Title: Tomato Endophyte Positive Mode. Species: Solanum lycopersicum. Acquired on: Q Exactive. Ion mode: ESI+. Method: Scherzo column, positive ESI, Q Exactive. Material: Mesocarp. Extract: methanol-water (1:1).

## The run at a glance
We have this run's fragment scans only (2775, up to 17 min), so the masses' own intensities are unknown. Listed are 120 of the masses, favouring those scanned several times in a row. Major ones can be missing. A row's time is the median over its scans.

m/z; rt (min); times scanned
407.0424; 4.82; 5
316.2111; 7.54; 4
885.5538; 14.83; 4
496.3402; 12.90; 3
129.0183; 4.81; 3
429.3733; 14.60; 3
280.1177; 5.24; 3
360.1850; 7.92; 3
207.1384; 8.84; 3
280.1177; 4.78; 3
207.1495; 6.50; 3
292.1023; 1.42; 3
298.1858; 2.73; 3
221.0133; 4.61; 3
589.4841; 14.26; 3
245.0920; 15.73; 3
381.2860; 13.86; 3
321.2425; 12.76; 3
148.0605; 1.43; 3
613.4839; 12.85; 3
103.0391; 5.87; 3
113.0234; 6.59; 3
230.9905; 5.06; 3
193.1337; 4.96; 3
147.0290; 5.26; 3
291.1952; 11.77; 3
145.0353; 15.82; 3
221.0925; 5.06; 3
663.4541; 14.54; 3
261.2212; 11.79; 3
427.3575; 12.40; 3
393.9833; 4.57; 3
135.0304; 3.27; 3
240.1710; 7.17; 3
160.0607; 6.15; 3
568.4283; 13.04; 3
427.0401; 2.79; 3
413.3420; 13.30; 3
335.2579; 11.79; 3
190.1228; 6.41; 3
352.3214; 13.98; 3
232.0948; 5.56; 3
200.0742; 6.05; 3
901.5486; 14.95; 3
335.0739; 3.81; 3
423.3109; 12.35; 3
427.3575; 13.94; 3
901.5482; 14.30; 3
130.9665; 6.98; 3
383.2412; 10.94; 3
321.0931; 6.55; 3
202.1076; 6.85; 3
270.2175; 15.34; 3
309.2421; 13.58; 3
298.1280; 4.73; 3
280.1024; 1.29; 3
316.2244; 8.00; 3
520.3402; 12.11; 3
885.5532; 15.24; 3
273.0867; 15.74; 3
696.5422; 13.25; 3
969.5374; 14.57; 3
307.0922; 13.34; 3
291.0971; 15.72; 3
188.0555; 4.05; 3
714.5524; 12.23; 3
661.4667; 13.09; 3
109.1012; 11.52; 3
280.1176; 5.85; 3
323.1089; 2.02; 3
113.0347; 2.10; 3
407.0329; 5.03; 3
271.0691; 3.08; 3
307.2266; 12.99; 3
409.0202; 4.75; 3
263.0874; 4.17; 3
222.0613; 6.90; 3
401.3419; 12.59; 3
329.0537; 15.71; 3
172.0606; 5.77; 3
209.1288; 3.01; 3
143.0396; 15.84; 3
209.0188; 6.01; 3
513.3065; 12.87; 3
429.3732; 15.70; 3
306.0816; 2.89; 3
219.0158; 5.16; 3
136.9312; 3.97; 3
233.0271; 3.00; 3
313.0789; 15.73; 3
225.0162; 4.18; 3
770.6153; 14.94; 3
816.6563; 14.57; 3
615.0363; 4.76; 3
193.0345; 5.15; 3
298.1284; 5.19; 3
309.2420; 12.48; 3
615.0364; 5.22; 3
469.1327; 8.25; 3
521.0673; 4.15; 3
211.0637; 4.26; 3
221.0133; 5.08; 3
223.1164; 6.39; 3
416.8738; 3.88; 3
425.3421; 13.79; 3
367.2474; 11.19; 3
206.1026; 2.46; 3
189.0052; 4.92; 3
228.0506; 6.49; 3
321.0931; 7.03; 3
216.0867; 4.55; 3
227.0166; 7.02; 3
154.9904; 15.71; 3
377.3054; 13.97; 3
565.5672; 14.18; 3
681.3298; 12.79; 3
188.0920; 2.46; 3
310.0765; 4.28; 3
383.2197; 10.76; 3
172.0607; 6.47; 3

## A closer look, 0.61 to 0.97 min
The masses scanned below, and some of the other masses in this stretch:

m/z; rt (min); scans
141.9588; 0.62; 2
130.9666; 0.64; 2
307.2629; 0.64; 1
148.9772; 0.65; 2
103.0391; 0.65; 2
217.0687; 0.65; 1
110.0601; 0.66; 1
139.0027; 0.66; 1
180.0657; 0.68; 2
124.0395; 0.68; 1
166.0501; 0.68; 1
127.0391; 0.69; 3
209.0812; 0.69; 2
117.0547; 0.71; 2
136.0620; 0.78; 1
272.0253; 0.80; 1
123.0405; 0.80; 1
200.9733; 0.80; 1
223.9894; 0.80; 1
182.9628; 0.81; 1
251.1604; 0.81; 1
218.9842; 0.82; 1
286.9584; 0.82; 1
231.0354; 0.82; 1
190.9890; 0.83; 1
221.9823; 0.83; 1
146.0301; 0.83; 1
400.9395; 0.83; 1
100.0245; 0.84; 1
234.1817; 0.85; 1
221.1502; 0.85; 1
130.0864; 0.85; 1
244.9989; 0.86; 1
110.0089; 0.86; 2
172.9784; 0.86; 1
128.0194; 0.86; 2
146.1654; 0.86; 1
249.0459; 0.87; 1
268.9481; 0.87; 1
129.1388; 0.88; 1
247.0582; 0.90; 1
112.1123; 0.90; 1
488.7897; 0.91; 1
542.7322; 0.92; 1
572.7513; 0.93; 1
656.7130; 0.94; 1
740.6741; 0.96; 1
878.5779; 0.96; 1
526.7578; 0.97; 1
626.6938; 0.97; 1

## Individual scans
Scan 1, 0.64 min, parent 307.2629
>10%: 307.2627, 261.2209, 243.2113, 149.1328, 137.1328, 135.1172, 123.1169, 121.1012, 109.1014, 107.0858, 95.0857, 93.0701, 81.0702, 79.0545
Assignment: C20H35O2+; most likely C20H34O2 as [M+H]+. No structure assigned. Confidence 0.97. Likely class: Fatty Acyls.
Peaks:
79.0545 = C6H7+
81.0702 = C6H9+
93.0701 = C7H9+
95.0857 = C7H11+
107.0858 = C8H11+
109.1014 = C8H13+
121.1012 = C9H13+
123.1169 = C9H15+
135.1172 = C10H15+
137.1328 = C10H17+
149.1328 = C11H17+
243.2113 = C18H27+
261.2209 = C18H29O+
307.2627 = C20H35O2+ precursor

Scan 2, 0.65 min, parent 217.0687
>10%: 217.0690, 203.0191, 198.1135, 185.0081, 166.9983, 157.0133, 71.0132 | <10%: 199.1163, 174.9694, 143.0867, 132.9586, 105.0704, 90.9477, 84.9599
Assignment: Fragments with one fitting formula: 105.0704 C8H9+.

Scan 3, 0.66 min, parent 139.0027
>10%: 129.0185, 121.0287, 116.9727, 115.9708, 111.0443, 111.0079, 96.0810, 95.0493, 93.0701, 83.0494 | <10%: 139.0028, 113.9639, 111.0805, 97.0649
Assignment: Ion formula C6H3O4+; adduct and structure open.

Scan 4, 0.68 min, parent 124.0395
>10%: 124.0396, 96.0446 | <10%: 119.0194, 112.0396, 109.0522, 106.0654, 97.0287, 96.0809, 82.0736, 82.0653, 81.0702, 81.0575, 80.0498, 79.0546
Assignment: Ion formula probably C6H6NO2+. This spectrum alone may not be enough to confirm it. Confidence 0.59.
Possible structures for C6H5NO2 [M+H]+ (probability):
nicotinic acid, O=C(O)c1cccnc1 (26%)
none of these (74%)
Peaks:
80.0498 = C5H6N+
96.0446 = C5H6NO+
97.0287 = C5H5O2+
124.0396 = C6H6NO2+ precursor

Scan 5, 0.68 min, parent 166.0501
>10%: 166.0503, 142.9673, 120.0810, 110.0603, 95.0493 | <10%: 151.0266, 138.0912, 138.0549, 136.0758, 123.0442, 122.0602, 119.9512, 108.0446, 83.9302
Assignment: C8H8NO3+; most likely C8H7NO3 as [M+H]+. No structure assigned.

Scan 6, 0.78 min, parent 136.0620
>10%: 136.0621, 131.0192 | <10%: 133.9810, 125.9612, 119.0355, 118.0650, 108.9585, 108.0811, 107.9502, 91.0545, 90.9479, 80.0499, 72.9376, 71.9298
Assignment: Ion formula probably C5H6N5+.

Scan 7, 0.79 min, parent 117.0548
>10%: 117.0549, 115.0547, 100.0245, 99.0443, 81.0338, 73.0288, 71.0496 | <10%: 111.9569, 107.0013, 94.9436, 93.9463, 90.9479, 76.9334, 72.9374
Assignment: C5H9O3+; most likely C5H8O3 as [M+H]+. No structure assigned. Confidence 0.76.
Peaks:
71.0496 = C4H7O+
73.0288 = C3H5O2+
81.0338 = C5H5O+
99.0443 = C5H7O2+
117.0549 = C5H9O3+ precursor

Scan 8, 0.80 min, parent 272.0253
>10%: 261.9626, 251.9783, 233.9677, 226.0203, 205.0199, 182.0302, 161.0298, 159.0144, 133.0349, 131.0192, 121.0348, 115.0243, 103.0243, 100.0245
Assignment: Precursor loses CH2O2 to 226.0203.

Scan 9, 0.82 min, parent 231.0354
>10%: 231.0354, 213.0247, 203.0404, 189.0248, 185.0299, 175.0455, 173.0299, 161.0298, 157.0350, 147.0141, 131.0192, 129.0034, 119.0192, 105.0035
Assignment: Precursor loses H2O to 213.0247, CO to 203.0404, CH2O2 to 185.0299, C2H2O3 to 157.0350.

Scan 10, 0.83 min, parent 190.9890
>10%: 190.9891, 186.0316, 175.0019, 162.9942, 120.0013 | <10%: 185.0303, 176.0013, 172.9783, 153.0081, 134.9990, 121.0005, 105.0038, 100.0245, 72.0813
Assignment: Precursor loses H2O to 172.9783, CO to 162.9942.

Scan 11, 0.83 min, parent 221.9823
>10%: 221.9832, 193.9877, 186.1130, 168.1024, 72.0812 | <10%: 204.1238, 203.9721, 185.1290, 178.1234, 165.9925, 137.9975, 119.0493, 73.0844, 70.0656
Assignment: Precursor loses CO to 193.9877.

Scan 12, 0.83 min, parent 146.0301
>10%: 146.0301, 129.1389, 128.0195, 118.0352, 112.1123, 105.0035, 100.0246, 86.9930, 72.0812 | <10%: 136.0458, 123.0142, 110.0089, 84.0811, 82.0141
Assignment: Reads as magnesium adduct ion (MgC3H8NO4+). Confidence 0.55.

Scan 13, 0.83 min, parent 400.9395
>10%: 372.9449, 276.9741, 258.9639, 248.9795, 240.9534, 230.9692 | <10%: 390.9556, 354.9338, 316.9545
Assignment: Reads as inorganic or metal-containing ion. Confidence 0.80.

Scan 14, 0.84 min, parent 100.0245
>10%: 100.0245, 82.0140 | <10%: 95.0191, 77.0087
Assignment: Reads as magnesium adduct ion (MgC2H6NO2+). Confidence 0.55.

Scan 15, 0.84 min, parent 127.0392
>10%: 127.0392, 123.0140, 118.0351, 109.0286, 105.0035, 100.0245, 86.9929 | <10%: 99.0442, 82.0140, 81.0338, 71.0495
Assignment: Ion formula probably C6H7O3+. Much of the strong signal is not assigned to this ion.

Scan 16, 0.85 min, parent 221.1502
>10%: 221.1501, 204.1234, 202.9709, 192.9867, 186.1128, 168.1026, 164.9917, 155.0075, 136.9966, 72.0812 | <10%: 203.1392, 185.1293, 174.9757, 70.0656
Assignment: C9H21N2O4+; most likely C9H20N2O4 as [M+H]+. No structure assigned.

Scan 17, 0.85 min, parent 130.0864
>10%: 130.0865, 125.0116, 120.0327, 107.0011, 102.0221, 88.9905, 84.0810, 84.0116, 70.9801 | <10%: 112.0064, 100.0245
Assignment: C6H12NO2+; most likely C6H11NO2 as [M+H]+. No structure assigned. Much of the strong signal is not assigned to this ion.

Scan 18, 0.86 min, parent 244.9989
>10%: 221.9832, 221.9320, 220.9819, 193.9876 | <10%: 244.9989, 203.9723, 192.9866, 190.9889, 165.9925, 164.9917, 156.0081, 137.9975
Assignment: Reads as inorganic or metal-containing ion. Confidence 0.80.

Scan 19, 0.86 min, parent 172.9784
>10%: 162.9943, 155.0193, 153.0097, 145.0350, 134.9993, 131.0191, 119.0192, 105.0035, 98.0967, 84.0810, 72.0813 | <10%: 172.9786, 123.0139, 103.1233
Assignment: No confident match or formula.

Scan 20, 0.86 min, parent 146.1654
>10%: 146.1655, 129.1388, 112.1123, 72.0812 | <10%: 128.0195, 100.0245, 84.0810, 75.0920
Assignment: Level 2: spermidine | C7H19N3 | [M+H]+ | NCCCCNCCCN Stereochemistry is not determined.
Peaks:
72.0812 = C4H10N+ from *CCCCN
75.0920 = C3H11N2+
129.1388 = C7H17N2+
146.1655 = C7H20N3+ precursor

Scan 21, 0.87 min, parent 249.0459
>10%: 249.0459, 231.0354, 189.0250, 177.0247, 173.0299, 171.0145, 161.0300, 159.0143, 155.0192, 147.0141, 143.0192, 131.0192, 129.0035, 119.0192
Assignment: Precursor loses H2O to 231.0354, C2H4O2 to 189.0250.

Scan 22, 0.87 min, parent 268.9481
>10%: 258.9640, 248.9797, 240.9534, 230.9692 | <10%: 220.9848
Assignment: Reads as inorganic or metal-containing ion. Confidence 0.80.

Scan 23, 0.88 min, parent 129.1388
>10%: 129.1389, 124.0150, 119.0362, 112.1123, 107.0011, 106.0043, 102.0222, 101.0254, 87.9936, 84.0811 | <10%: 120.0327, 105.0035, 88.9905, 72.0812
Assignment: Comes out with scan 20, and the two masses fit one molecule, C7H19N3, as [M+H]+ there and [M+H-NH3]+ here. That would make the ion C7H17N2+.

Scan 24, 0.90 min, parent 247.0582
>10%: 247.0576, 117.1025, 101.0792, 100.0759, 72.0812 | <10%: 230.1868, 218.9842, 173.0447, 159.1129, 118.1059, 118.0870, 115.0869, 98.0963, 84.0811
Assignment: Fragments with one fitting formula: 118.0870 C5H12NO2+, 115.0869 C5H11N2O+, 100.0759 C5H10NO+, 84.0811 C5H10N+, 72.0812 C4H10N+.

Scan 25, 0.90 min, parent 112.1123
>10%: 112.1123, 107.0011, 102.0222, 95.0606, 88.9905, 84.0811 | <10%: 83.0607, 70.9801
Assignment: Ion formula C7H14N+; adduct and structure open. This scan alone may not settle the call. Much of the strong signal is not assigned to this ion.

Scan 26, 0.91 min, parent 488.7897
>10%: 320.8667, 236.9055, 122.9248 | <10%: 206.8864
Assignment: Reads as inorganic or metal-containing ion. Confidence 0.80.

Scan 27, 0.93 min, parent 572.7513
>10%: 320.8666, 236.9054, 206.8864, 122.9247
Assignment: Reads as inorganic or metal-containing ion. Confidence 0.80.

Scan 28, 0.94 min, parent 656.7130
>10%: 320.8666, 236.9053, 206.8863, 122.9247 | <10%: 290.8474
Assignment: Reads as inorganic or metal-containing ion. Confidence 0.80.

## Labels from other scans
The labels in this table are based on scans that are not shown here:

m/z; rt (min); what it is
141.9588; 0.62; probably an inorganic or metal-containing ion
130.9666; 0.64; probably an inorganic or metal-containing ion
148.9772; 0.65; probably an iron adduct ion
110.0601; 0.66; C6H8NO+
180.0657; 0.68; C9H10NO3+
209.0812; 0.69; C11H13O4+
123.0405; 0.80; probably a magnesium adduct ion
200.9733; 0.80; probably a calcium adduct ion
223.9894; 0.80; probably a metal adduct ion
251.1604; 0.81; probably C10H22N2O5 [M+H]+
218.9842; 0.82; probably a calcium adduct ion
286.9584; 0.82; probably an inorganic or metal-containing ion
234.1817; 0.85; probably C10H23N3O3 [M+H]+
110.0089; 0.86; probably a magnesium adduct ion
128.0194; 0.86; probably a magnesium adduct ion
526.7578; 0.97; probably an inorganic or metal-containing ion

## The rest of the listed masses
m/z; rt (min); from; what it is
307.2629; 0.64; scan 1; probably C20H34O2 [M+H]+
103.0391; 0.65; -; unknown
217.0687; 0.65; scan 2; unknown
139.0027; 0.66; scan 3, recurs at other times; probably C6H3O4+ (perhaps background, or a peak's tail)
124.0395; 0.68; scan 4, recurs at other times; tentatively C6H6NO2+ (perhaps background, or a peak's tail)
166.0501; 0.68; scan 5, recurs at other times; probably C8H7NO3 [M+H]+ (perhaps background, or a peak's tail)
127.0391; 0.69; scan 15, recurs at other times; tentatively C6H7O3+ (the spectrum may be mixed) (perhaps background, or a peak's tail)
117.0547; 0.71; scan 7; probably C5H8O3 [M+H]+
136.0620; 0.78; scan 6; tentatively C5H6N5+
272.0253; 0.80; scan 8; unknown
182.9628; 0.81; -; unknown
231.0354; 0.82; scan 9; unknown
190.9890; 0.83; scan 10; unknown
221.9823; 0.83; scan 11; unknown
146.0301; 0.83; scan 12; probably a magnesium adduct ion
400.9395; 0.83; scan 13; probably an inorganic or metal-containing ion
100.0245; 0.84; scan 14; probably a magnesium adduct ion
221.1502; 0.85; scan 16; probably C9H20N2O4 [M+H]+
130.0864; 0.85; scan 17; probably C6H11NO2 [M+H]+ (the spectrum may be mixed)
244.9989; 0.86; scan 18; probably an inorganic or metal-containing ion
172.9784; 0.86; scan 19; unknown
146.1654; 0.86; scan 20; putatively spermidine, C7H19N3 [M+H]+
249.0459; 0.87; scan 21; unknown
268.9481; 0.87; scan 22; probably an inorganic or metal-containing ion
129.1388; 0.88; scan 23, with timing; probably [M+H-NH3]+ of the molecule that gives 146.1654 (putatively spermidine)
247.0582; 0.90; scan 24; unknown
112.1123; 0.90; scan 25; probably C7H14N+ (the spectrum may be mixed)
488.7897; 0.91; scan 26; probably an inorganic or metal-containing ion
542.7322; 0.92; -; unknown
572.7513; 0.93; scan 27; probably an inorganic or metal-containing ion
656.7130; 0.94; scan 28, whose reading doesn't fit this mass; unknown
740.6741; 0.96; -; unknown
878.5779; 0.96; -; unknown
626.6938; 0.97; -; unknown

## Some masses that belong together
- At 0.86 min, 2 masses probably come from one molecule, putatively spermidine (C7H19N3): 146.1654 [M+H]+ and 129.1388 [M+H-NH3]+.